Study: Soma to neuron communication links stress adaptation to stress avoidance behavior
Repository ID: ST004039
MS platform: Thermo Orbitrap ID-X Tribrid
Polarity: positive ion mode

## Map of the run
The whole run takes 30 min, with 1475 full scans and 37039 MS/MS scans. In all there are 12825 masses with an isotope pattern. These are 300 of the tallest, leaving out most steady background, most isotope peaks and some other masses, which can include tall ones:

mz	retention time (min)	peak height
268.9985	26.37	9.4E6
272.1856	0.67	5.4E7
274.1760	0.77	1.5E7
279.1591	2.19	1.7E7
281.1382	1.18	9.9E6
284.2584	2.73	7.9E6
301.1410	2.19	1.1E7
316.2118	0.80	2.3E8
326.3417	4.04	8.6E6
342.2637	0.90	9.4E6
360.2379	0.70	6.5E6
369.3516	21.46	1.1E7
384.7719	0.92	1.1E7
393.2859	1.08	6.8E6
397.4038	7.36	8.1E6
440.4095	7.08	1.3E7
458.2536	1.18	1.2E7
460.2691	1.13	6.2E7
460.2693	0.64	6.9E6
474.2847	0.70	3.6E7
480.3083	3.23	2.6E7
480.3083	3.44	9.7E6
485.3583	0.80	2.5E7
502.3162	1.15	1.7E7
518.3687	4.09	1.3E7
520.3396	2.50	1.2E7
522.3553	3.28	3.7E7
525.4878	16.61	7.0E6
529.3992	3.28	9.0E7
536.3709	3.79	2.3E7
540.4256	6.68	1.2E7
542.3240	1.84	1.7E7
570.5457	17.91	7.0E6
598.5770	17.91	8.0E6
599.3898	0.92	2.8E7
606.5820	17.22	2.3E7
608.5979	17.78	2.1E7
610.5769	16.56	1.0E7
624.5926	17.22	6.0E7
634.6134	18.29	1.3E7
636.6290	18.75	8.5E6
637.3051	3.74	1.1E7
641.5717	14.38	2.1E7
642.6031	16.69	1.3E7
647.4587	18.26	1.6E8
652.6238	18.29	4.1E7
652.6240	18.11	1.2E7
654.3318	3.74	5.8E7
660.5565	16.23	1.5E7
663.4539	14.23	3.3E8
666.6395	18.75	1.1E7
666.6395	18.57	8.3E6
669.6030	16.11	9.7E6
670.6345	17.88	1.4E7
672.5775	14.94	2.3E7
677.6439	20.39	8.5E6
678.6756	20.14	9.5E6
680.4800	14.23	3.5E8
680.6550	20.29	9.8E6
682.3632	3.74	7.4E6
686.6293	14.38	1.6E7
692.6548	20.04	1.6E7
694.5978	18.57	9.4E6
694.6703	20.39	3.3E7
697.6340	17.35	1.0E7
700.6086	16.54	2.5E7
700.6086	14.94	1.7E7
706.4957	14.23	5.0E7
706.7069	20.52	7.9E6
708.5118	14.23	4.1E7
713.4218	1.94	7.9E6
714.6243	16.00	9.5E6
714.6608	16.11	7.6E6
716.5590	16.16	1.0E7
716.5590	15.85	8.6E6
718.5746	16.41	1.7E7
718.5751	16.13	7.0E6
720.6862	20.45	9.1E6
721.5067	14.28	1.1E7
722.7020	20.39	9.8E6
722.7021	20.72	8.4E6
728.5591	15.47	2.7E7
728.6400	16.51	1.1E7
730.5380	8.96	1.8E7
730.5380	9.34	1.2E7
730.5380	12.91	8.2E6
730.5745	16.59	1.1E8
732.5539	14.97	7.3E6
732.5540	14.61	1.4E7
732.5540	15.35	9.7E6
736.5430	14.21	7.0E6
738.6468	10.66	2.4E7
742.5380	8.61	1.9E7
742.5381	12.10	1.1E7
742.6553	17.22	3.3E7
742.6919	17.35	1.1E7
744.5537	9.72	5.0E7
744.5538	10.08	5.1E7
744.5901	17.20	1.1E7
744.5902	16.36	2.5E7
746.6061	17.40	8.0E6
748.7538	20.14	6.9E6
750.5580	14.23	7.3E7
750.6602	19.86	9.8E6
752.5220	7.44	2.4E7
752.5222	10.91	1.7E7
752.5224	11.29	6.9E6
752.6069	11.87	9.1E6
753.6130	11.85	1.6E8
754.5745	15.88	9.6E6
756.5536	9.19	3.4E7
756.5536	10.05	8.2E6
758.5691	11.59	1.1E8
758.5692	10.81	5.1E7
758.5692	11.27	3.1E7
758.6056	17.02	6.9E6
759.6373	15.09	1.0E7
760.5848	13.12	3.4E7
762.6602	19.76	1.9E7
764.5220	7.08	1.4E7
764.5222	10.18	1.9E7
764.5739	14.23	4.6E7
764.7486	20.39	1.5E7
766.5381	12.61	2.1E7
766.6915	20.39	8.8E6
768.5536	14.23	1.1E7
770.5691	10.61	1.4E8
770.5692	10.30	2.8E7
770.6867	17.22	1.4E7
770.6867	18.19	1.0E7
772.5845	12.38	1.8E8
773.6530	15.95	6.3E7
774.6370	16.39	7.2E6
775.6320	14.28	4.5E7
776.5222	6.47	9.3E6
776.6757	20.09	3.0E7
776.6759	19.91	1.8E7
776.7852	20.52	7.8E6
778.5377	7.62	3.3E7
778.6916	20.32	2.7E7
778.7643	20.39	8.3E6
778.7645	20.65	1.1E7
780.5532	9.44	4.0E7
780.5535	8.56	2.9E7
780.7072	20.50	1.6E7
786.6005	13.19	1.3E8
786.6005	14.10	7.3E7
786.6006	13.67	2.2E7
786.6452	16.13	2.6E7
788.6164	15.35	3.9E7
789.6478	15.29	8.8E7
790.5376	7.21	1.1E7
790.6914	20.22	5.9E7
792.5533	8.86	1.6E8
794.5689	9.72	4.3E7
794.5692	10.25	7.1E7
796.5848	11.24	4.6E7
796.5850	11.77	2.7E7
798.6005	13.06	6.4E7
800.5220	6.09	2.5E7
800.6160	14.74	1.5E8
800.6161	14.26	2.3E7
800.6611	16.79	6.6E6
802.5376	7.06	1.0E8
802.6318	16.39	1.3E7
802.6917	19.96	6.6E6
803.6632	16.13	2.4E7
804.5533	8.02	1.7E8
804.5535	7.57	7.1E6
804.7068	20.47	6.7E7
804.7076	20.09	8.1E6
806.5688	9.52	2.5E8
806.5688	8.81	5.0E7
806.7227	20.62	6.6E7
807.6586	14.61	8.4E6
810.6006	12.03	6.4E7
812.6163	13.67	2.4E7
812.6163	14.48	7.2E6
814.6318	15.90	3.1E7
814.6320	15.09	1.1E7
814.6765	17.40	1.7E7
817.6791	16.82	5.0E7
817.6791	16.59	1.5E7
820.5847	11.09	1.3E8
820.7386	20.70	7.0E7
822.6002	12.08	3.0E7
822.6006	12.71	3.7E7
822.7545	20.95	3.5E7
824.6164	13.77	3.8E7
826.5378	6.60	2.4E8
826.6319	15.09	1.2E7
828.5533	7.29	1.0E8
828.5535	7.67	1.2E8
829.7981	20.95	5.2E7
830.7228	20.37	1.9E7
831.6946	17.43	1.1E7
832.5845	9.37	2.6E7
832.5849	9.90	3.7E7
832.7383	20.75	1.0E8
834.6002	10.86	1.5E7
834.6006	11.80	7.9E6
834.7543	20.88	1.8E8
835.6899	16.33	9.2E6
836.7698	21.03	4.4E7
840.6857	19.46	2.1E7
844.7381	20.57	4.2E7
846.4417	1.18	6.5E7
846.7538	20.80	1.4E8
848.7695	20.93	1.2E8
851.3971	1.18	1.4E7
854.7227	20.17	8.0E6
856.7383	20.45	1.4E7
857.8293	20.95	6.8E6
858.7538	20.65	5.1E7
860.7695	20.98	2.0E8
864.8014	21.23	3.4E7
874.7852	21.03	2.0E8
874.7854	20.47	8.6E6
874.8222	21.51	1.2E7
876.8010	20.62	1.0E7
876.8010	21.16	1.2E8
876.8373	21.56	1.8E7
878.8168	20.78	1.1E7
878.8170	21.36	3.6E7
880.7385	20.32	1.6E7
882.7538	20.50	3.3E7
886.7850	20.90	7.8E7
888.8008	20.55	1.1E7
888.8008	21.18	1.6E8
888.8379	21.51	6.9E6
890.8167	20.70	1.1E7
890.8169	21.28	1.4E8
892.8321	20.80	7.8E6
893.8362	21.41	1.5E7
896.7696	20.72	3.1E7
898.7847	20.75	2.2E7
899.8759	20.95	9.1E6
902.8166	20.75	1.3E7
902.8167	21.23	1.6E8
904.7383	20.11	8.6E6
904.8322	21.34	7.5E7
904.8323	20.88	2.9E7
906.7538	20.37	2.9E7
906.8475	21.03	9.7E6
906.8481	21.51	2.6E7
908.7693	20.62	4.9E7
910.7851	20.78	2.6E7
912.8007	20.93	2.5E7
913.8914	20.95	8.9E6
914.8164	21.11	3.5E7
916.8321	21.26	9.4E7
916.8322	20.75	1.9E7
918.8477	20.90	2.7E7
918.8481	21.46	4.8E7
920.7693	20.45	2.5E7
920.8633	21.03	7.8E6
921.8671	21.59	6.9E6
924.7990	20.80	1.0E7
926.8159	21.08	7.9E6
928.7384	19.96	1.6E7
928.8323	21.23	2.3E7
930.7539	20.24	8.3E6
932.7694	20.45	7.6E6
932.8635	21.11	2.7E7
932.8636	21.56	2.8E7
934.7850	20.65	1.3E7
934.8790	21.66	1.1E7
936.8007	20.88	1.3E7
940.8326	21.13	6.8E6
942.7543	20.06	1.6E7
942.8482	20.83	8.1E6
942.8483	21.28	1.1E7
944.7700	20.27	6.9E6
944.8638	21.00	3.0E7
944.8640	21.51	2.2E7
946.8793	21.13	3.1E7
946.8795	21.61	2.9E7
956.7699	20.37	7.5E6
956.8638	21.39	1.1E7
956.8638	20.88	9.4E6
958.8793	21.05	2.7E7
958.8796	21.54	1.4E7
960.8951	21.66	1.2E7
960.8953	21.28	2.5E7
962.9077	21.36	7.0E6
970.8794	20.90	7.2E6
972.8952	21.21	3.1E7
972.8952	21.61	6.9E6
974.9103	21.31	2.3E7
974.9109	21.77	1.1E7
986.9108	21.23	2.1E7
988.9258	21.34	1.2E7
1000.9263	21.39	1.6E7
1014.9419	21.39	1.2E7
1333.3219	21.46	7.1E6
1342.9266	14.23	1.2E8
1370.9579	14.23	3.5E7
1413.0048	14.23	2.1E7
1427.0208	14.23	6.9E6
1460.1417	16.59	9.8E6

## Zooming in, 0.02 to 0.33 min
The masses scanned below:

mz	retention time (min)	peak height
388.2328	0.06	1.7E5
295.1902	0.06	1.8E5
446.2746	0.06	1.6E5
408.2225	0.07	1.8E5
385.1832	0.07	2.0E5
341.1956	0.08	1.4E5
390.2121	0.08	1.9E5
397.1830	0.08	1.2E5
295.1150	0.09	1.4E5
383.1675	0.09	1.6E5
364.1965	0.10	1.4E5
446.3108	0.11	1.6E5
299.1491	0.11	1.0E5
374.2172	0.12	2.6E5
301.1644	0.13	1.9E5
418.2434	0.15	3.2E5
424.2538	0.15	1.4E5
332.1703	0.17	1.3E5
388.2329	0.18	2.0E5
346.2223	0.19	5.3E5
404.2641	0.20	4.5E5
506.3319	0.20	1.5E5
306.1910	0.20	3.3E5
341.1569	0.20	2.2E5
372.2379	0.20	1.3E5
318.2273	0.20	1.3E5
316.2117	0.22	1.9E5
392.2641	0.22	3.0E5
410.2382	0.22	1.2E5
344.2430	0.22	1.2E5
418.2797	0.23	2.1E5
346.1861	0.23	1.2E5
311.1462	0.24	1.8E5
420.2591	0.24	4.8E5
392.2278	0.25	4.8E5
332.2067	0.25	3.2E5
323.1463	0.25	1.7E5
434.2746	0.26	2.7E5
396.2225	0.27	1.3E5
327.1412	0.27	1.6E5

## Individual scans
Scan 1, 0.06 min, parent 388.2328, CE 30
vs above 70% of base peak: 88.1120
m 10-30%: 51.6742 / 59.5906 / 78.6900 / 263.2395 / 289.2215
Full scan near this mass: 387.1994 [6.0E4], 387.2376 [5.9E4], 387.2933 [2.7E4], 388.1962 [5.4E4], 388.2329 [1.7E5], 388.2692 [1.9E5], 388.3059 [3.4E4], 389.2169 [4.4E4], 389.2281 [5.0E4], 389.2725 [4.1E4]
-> Tentative composition C19H34NO7+. Another ion of the same compound would help confirm this. The spectrum may be mixed.
Fragment ions:
88.1120 C5H14N+

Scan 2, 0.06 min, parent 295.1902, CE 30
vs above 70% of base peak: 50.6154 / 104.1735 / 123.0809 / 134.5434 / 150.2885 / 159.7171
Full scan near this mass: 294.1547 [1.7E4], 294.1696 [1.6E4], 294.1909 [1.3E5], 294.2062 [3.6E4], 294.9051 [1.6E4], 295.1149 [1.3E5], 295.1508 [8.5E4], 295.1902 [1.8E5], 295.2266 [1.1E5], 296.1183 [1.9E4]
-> The ion is C17H27O4+. A better scan would help confirm this. The spectrum may be mixed.

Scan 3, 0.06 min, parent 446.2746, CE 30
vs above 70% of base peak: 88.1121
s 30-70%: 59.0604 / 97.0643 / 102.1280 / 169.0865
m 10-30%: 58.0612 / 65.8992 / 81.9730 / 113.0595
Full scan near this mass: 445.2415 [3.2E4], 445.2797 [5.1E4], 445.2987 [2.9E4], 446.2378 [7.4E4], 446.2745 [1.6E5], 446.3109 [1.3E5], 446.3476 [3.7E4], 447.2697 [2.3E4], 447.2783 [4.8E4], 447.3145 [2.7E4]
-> Tentative composition C22H40NO8+. A better scan would help confirm this. The spectrum may be mixed.
Fragment ions:
169.0865 C9H13O3+
113.0595 C6H9O2+
97.0643 C6H9O+

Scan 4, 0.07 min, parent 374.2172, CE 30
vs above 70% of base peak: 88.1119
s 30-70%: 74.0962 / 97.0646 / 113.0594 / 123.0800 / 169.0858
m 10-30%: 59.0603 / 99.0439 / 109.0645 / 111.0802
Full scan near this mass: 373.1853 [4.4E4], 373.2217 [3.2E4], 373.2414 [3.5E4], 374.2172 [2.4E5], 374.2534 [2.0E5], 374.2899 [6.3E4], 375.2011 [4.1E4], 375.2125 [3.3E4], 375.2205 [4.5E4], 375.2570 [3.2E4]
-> Tentative composition C18H32NO7+. The spectrum may be mixed.
Fragment ions:
169.0858 C9H13O3+
123.0800 C8H11O+
113.0594 C6H9O2+
111.0802 C7H11O+
109.0645 C7H9O+
99.0439 C5H7O2+
97.0646 C6H9O+

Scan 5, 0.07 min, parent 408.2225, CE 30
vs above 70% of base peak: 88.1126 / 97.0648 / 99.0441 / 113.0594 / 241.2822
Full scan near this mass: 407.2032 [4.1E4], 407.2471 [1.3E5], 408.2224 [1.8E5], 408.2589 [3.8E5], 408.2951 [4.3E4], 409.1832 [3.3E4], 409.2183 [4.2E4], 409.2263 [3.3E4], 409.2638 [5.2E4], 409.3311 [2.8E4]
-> Tentative composition C18H34NO9+. Another ion of the same compound would help confirm this. The spectrum may be mixed.
Fragment ions:
113.0594 C6H9O2+
99.0441 C5H7O2+
97.0648 C6H9O+
88.1126 C5H14N+

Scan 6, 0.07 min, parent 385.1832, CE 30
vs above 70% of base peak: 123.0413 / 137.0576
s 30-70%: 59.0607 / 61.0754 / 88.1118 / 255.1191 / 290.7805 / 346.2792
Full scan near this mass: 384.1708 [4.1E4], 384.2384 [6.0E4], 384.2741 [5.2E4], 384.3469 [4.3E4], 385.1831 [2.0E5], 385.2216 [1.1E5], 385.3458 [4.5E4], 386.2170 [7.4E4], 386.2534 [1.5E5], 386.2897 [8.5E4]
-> The ion is C17H30NaO8+. Another ion of the same compound would help confirm this. The spectrum may be mixed.

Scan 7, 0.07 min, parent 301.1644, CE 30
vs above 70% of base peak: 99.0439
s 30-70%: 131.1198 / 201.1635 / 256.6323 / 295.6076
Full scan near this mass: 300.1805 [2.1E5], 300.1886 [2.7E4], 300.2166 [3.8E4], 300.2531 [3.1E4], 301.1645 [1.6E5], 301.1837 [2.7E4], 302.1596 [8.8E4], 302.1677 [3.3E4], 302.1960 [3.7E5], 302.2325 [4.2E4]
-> Tentative composition C15H25O6+. A better scan would help confirm this. Much of the strong signal is not assigned to this ion.

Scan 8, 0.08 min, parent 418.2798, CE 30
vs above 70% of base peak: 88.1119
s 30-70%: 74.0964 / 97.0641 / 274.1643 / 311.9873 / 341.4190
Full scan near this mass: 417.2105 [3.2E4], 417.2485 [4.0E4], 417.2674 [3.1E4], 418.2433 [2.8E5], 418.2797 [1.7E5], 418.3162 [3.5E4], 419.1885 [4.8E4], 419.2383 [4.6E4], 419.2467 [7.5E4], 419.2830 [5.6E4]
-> Tentative composition C21H40NO7+. A better scan would help confirm this. The spectrum may be mixed.
Fragment ions:
274.1643 C13H24NO5+
97.0641 C6H9O+
88.1119 C5H14N+
74.0964 C4H12N+

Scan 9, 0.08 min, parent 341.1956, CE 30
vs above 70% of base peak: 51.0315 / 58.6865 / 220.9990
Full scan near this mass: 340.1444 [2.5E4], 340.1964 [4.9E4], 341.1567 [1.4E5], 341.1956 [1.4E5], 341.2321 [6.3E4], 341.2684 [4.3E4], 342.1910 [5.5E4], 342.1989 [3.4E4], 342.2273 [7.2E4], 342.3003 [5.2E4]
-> Tentative composition C18H29O6+. A better scan would help confirm this. Much of the strong signal is not assigned to this ion. The spectrum may be mixed.

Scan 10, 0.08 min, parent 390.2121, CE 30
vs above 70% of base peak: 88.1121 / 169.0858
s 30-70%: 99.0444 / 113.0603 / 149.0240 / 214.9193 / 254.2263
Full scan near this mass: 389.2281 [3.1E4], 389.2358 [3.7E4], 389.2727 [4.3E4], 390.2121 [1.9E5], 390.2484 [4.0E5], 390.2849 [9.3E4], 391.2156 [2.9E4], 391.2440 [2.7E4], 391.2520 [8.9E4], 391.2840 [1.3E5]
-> Tentative composition C18H32NO8+. A better scan would help confirm this. The spectrum may be mixed.
Fragment ions:
169.0858 C9H13O3+
149.0240 C8H5O3+
113.0603 C6H9O2+
99.0444 C5H7O2+

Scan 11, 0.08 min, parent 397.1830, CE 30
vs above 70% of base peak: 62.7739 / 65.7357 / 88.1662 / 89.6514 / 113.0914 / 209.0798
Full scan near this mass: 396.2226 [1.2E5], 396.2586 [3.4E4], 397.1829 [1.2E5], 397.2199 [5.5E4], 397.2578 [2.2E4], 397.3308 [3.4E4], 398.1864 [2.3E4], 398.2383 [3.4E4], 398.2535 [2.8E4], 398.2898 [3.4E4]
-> Tentative composition C18H30NaO8+. Another ion of the same compound would help confirm this. Much of the strong signal is not assigned to this ion. The spectrum may be mixed.

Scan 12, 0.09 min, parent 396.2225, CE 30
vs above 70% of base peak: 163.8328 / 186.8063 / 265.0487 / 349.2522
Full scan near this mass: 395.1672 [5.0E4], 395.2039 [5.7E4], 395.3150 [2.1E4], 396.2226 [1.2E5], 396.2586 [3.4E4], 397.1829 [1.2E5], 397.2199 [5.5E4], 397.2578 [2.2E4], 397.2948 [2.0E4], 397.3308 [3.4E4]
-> Tentative composition C17H34NO9+. A better scan would help confirm this. Much of the strong signal is not assigned to this ion.

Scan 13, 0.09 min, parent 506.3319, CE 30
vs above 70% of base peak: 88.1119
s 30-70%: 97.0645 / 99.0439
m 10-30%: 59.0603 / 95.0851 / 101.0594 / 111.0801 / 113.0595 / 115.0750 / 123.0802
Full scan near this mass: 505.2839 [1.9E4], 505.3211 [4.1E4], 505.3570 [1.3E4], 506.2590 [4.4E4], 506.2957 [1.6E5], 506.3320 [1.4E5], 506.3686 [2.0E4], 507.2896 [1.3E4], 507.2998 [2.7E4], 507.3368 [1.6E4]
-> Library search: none. Candidate ion formulas, none certain: C25H48NO9+, score 0.76. If C25H48NO9+: assigned ions: 123.0802 C8H11O+, 115.0750 C6H11O2+, 113.0595 C6H9O2+, 111.0801 C7H11O+, 101.0594 C5H9O2+, 99.0439 C5H7O2+, 97.0645 C6H9O+, 95.0851 C7H11+, 88.1119 C5H14N+. The spectrum may be mixed.

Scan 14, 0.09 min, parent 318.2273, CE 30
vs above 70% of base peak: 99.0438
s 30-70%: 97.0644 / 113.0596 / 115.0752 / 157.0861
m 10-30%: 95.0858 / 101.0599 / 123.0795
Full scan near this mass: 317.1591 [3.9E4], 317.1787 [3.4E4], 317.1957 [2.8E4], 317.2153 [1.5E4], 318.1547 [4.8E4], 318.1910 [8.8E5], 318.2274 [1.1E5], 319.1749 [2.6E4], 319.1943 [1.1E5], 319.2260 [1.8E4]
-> Tentative composition C16H32NO5+. The spectrum may be mixed.
Fragment ions:
157.0861 C8H13O3+
123.0795 C8H11O+
115.0752 C6H11O2+
113.0596 C6H9O2+
101.0599 C5H9O2+
99.0438 C5H7O2+
97.0644 C6H9O+
95.0858 C7H11+

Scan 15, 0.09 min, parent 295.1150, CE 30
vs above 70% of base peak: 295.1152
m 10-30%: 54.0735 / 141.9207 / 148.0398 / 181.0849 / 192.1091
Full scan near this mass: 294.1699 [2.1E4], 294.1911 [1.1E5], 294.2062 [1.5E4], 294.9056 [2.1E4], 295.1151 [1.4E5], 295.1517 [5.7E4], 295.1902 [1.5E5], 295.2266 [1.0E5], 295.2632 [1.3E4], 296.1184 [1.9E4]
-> The ion is C13H20NaO6+. Another ion of the same compound would help confirm this. The spectrum may be mixed.

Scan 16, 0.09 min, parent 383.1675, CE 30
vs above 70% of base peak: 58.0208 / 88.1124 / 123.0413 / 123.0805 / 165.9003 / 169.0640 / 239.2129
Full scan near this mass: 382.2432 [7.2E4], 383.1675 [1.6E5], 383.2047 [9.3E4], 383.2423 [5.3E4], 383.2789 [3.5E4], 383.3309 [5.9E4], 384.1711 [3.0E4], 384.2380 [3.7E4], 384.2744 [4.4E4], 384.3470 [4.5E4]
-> Tentative composition C17H28NaO8+. Another ion of the same compound would help confirm this. The spectrum may be mixed.

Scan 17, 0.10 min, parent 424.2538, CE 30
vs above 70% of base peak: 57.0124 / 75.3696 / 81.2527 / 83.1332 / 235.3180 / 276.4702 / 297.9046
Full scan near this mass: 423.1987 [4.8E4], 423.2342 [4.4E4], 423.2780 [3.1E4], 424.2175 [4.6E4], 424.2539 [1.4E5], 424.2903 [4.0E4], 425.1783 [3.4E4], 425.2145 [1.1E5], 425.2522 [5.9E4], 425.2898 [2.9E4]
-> Tentative composition C19H38NO9+. Another ion of the same compound would help confirm this. Much of the strong signal is not assigned to this ion.

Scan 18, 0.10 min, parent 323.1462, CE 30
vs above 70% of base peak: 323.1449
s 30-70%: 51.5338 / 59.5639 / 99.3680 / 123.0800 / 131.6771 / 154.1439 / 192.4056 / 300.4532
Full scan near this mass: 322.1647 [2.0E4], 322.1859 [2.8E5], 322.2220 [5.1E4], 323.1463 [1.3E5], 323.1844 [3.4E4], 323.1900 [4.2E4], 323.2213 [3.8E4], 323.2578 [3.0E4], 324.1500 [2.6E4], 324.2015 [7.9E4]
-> Tentative composition C15H24NaO6+. Another ion of the same compound would help confirm this. Much of the strong signal is not assigned to this ion. The spectrum may be mixed.

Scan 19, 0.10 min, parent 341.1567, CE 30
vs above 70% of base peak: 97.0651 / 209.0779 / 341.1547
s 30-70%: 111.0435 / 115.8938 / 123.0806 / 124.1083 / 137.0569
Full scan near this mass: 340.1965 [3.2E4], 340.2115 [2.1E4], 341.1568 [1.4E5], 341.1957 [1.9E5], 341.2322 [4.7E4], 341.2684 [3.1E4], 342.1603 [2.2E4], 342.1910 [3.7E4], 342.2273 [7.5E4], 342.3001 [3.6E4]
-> Likely formula C15H26O7 ([M+Na]+, ion C15H26NaO7+). A better scan would help confirm this. The spectrum may be mixed.
Fragment ions:
341.1547 precursor
209.0779 C9H14NaO4+
137.0569 C6H10NaO2+
123.0806 C8H11O+
111.0435 C6H7O2+
97.0651 C6H9O+

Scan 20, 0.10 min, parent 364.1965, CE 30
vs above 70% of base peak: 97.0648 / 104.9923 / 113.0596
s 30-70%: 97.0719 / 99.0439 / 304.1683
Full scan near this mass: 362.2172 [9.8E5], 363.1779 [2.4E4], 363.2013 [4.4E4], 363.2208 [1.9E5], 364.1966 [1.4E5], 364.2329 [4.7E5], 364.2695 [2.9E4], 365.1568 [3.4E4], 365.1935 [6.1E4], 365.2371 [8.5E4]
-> Tentative composition C16H30NO8+. Another ion of the same compound would help confirm this. The spectrum may be mixed.
Fragment ions:
113.0596 C6H9O2+
99.0439 C5H7O2+
97.0648 C6H9O+

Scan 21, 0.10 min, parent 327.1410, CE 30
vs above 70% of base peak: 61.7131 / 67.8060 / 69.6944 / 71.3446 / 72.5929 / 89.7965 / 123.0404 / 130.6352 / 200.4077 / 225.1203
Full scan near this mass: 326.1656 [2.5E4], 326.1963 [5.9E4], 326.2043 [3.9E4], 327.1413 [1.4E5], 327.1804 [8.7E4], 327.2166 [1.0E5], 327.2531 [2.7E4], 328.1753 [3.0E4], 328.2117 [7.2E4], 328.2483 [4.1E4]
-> Tentative composition C14H24NaO7+. Another ion of the same compound would help confirm this. Much of the strong signal is not assigned to this ion. The spectrum may be mixed.

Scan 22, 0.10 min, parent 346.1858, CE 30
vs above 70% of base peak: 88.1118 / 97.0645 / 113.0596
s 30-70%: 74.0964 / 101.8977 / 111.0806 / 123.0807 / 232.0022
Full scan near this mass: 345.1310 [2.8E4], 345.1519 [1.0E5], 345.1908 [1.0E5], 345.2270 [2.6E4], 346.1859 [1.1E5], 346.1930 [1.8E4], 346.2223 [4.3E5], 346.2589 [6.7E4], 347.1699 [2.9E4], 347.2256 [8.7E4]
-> Tentative composition C16H28NO7+. The spectrum may be mixed.
Fragment ions:
123.0807 C8H11O+
113.0596 C6H9O2+
111.0806 C7H11O+
97.0645 C6H9O+
88.1118 C5H14N+
74.0964 C4H12N+

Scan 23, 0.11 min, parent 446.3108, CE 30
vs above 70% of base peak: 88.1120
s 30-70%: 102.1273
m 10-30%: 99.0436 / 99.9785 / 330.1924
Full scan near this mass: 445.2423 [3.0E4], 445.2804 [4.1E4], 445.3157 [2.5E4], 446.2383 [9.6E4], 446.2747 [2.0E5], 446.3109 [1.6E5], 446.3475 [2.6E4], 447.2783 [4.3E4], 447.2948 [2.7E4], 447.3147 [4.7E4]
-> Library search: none. Candidate ion formulas, none certain: C23H44NO7+, score 0.66. If C23H44NO7+: peaks explained: 102.1273 C6H16N+, 99.0436 C5H7O2+, 88.1120 C5H14N+. The spectrum may be mixed.

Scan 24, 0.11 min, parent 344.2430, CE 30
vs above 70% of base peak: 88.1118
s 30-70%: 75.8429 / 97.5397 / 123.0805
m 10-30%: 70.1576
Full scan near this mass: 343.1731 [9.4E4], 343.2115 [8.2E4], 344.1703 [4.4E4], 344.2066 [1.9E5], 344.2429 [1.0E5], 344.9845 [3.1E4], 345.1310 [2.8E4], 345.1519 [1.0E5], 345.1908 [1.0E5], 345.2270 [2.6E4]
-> Tentative composition C18H34NO5+. The spectrum may be mixed.
Fragment ions:
123.0805 C8H11O+
88.1118 C5H14N+

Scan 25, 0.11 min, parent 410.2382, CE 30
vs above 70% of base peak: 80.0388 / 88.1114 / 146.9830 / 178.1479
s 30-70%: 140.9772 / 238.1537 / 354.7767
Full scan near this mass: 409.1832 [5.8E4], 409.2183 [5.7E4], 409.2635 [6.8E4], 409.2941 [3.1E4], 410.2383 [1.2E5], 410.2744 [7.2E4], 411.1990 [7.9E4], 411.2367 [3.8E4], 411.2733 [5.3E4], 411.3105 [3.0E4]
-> Tentative composition C18H36NO9+. Another ion of the same compound would help confirm this. Much of the strong signal is not assigned to this ion.

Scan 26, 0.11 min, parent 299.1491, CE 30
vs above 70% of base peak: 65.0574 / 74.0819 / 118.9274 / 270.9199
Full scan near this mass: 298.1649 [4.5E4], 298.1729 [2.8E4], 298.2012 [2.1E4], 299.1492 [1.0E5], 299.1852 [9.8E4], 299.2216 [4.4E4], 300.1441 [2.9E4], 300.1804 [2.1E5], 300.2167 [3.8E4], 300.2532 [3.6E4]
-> Tentative composition C15H23O6+. A better scan would help confirm this. Much of the strong signal is not assigned to this ion. The spectrum may be mixed.

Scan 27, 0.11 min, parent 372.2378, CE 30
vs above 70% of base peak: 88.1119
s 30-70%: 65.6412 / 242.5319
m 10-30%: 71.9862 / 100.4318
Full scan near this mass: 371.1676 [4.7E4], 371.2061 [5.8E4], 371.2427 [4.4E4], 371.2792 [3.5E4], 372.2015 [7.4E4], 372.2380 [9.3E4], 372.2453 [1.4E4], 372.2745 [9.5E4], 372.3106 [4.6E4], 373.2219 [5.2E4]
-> Tentative composition C19H34NO6+. Another ion of the same compound would help confirm this. Much of the strong signal is not assigned to this ion. The spectrum may be mixed.

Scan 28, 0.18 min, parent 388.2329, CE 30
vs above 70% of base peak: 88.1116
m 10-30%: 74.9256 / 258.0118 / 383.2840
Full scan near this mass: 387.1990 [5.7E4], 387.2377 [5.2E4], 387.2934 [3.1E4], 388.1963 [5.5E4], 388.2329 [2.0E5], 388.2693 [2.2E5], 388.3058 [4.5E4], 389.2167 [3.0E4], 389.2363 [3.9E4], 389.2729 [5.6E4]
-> Tentative composition C19H34NO7+. A better scan would help confirm this. The spectrum may be mixed.
Fragment ions:
88.1116 C5H14N+

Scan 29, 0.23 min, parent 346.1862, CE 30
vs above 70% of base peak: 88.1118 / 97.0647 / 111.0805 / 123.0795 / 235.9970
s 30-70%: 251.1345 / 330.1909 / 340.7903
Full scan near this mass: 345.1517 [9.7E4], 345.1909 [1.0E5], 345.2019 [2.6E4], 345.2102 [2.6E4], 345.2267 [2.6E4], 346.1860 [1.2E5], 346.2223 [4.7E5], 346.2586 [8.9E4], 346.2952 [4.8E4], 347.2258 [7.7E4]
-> Tentative composition C16H28NO7+. A better scan would help confirm this. The spectrum may be mixed.
Fragment ions:
123.0795 C8H11O+
111.0805 C7H11O+
97.0647 C6H9O+

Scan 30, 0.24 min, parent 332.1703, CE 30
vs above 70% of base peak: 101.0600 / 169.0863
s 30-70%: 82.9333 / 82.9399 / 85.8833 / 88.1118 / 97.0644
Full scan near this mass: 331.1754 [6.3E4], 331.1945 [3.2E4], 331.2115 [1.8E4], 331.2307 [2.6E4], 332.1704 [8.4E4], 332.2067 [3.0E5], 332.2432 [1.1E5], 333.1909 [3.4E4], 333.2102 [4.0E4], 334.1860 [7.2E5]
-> Tentative composition C15H26NO7+. This spectrum alone may not be enough to confirm it. The spectrum may be mixed.
Fragment ions:
169.0863 C9H13O3+
101.0600 C5H9O2+
97.0644 C6H9O+

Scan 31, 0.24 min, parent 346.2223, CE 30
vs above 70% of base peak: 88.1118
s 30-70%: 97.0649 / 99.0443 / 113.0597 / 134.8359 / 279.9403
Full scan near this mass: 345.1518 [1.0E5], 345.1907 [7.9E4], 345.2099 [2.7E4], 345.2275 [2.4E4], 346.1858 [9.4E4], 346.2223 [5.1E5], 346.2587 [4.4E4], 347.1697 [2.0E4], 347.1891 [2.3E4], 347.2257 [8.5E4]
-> Tentative composition C17H32NO6+.
Fragment ions:
113.0597 C6H9O2+
99.0443 C5H7O2+
97.0649 C6H9O+
88.1118 C5H14N+

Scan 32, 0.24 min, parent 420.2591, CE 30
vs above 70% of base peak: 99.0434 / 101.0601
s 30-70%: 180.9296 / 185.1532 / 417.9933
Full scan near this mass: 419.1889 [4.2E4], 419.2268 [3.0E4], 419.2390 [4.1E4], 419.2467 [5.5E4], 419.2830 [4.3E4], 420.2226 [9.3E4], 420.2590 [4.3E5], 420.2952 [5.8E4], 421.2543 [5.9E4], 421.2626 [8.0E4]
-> Tentative composition C20H38NO8+.
Fragment ions:
185.1532 C11H21O2+
101.0601 C5H9O2+
99.0434 C5H7O2+

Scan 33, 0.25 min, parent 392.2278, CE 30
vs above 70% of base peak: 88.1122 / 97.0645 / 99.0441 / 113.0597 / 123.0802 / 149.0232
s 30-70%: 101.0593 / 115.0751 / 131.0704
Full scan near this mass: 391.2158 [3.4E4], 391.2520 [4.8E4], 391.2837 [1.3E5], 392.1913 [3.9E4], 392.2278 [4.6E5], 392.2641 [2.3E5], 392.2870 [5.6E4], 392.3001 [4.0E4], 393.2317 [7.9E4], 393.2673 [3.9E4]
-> The ion is C18H34NO8+. A better scan would help confirm this.
Fragment ions:
149.0232 C8H5O3+
131.0704 C6H11O3+
123.0802 C8H11O+
115.0751 C6H11O2+
113.0597 C6H9O2+
101.0593 C5H9O2+
99.0441 C5H7O2+
97.0645 C6H9O+

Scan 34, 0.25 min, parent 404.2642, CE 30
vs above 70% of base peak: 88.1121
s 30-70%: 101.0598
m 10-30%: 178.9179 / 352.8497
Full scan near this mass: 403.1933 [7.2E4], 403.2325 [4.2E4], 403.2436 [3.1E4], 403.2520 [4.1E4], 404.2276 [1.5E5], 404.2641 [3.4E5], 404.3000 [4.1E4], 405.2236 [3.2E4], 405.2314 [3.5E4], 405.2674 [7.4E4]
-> Tentative composition C20H38NO7+. A better scan would help confirm this.
Fragment ions:
101.0598 C5H9O2+
88.1121 C5H14N+

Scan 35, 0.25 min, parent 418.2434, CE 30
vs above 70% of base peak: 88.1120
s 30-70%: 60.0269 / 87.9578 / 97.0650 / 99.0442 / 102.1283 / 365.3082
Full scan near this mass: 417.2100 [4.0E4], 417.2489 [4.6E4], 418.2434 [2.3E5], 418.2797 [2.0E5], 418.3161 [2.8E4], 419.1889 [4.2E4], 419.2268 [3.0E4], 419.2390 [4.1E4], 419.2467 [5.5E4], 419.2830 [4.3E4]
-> Tentative composition C20H36NO8+. Another ion of the same compound would help confirm this. The spectrum may be mixed.
Fragment ions:
102.1283 C6H16N+
99.0442 C5H7O2+
97.0650 C6H9O+
88.1120 C5H14N+

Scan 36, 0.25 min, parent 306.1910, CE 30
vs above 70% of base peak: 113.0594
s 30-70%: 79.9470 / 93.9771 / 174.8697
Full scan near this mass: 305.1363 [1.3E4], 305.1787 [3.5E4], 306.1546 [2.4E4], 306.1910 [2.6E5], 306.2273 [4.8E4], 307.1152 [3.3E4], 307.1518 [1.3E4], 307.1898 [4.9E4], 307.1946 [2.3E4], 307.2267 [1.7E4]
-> The ion is C14H28NO6+. A better scan would help confirm this. Much of the strong signal is not assigned to this ion.

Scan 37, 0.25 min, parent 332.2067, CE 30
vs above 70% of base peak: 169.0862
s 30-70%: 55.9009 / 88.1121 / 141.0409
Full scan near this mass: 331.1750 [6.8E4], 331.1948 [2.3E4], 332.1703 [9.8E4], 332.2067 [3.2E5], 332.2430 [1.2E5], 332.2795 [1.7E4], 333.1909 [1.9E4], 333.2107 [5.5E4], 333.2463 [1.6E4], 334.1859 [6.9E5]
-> Tentative composition C16H30NO6+. A better scan would help confirm this.
Fragment ions:
169.0862 C9H13O3+
141.0409 C6H7NO3+•
88.1121 C5H14N+

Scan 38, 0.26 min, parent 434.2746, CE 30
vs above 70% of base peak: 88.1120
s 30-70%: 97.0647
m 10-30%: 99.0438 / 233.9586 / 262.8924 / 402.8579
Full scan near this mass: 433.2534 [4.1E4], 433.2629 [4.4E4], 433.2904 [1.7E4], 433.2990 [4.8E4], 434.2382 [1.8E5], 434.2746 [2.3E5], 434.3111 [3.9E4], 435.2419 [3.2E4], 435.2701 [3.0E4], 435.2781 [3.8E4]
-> Tentative composition C21H40NO8+. A better scan would help confirm this. The spectrum may be mixed.
Fragment ions:
99.0438 C5H7O2+
97.0647 C6H9O+
88.1120 C5H14N+

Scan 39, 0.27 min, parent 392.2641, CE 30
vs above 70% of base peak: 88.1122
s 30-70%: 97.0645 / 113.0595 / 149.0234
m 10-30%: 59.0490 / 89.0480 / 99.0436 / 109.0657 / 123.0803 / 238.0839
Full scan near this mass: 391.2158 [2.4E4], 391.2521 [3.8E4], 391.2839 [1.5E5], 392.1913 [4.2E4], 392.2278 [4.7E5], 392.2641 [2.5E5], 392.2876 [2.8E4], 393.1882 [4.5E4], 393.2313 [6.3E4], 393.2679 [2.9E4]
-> Tentative composition C19H38NO7+. The spectrum may be mixed.
Fragment ions:
149.0234 C8H5O3+
123.0803 C8H11O+
113.0595 C6H9O2+
99.0436 C5H7O2+
97.0645 C6H9O+
88.1122 C5H14N+
59.0490 C3H7O+

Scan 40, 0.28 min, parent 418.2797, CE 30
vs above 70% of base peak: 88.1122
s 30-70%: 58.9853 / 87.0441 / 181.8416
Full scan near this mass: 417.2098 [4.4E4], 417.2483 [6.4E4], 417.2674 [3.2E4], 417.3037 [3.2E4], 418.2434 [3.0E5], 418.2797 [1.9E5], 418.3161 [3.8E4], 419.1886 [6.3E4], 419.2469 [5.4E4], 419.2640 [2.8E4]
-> Tentative composition C21H40NO7+. A better scan would help confirm this. The spectrum may be mixed.
Fragment ions:
88.1122 C5H14N+
87.0441 C4H7O2+

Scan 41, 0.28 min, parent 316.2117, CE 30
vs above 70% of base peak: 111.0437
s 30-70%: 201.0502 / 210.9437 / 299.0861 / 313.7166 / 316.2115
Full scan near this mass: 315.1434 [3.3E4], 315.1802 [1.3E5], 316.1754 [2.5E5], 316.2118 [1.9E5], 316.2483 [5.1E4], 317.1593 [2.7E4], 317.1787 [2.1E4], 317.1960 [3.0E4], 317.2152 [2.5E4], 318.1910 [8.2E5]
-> The ion is C16H30NO5+. A better scan would help confirm this. Much of the strong signal is not assigned to this ion. The spectrum may be mixed.

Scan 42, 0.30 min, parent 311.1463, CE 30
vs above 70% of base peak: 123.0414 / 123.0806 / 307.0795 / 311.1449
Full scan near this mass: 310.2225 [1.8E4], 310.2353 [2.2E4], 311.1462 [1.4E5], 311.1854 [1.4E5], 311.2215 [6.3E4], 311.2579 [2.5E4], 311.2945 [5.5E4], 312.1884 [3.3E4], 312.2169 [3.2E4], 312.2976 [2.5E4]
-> Tentative composition C14H24NaO6+. Another ion of the same compound would help confirm this. The spectrum may be mixed.
Fragment ions:
311.1449 precursor
123.0806 C8H11O+
123.0414 C5H8NaO2+

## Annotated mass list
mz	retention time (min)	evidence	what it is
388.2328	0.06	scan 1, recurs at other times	tentatively C19H34NO7+ (the spectrum may be mixed) (perhaps background, or a peak's tail)
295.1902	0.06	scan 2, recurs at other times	probably C17H27O4+ (the spectrum may be mixed) (perhaps background, or a peak's tail)
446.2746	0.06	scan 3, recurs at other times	tentatively C22H40NO8+ (the spectrum may be mixed) (perhaps background, or a peak's tail)
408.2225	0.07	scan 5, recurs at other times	tentatively C18H34NO9+ (the spectrum may be mixed) (perhaps background, or a peak's tail)
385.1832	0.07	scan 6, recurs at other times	probably C17H30NaO8+ (the spectrum may be mixed) (perhaps background, or a peak's tail)
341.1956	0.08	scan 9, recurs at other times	tentatively C18H29O6+ (the spectrum may be mixed) (perhaps background, or a peak's tail)
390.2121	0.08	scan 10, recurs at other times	tentatively C18H32NO8+ (the spectrum may be mixed) (perhaps background, or a peak's tail)
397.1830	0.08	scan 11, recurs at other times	tentatively C18H30NaO8+ (the spectrum may be mixed) (perhaps background, or a peak's tail)
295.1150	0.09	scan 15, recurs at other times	probably C13H20NaO6+ (the spectrum may be mixed) (perhaps background, or a peak's tail)
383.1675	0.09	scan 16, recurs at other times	tentatively C17H28NaO8+ (the spectrum may be mixed) (perhaps background, or a peak's tail)
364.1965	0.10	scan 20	tentatively C16H30NO8+ (the spectrum may be mixed)
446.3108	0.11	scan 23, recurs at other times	unknown (perhaps background, or a peak's tail)
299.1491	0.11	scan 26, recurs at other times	tentatively C15H23O6+ (the spectrum may be mixed) (perhaps background, or a peak's tail)
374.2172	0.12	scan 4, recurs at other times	tentatively C18H32NO7+ (the spectrum may be mixed) (perhaps background, or a peak's tail)
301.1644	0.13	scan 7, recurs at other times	tentatively C15H25O6+ (the spectrum may be mixed) (perhaps background, or a peak's tail)
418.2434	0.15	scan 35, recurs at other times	tentatively C20H36NO8+ (the spectrum may be mixed) (perhaps background, or a peak's tail)
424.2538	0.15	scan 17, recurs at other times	tentatively C19H38NO9+ (the spectrum may be mixed) (perhaps background, or a peak's tail)
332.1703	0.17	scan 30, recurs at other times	tentatively C15H26NO7+ (the spectrum may be mixed) (perhaps background, or a peak's tail)
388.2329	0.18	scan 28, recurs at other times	tentatively C19H34NO7+ (the spectrum may be mixed) (perhaps background, or a peak's tail)
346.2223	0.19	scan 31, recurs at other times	tentatively C17H32NO6+ (perhaps background, or a peak's tail)
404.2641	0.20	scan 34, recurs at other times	tentatively C20H38NO7+ (perhaps background, or a peak's tail)
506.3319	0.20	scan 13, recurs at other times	unknown (perhaps background, or a peak's tail)
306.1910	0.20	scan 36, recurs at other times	probably C14H28NO6+ (the spectrum may be mixed) (perhaps background, or a peak's tail)
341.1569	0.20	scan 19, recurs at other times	probably C15H26O7 [M+Na]+ (the spectrum may be mixed) (perhaps background, or a peak's tail)
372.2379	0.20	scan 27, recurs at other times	tentatively C19H34NO6+ (the spectrum may be mixed) (perhaps background, or a peak's tail)
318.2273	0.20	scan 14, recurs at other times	tentatively C16H32NO5+ (the spectrum may be mixed) (perhaps background, or a peak's tail)
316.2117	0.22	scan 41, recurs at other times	probably C16H30NO5+ (the spectrum may be mixed) (perhaps background, or a peak's tail)
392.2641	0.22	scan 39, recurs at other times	tentatively C19H38NO7+ (the spectrum may be mixed) (perhaps background, or a peak's tail)
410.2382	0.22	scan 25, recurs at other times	tentatively C18H36NO9+ (the spectrum may be mixed) (perhaps background, or a peak's tail)
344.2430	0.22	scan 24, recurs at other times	tentatively C18H34NO5+ (the spectrum may be mixed) (perhaps background, or a peak's tail)
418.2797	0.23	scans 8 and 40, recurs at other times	tentatively C21H40NO7+ (the spectrum may be mixed) (perhaps background, or a peak's tail)
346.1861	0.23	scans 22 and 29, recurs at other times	tentatively C16H28NO7+ (the spectrum may be mixed) (perhaps background, or a peak's tail)
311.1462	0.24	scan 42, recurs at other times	tentatively C14H24NaO6+ (the spectrum may be mixed) (perhaps background, or a peak's tail)
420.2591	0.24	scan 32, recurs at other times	tentatively C20H38NO8+ (perhaps background, or a peak's tail)
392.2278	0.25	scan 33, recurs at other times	probably C18H34NO8+ (perhaps background, or a peak's tail)
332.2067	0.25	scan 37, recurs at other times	tentatively C16H30NO6+ (perhaps background, or a peak's tail)
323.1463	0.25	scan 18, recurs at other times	tentatively C15H24NaO6+ (the spectrum may be mixed) (perhaps background, or a peak's tail)
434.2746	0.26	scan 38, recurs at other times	tentatively C21H40NO8+ (the spectrum may be mixed) (perhaps background, or a peak's tail)
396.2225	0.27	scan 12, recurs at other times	tentatively C17H34NO9+ (the spectrum may be mixed) (perhaps background, or a peak's tail)
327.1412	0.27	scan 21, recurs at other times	tentatively C14H24NaO7+ (the spectrum may be mixed) (perhaps background, or a peak's tail)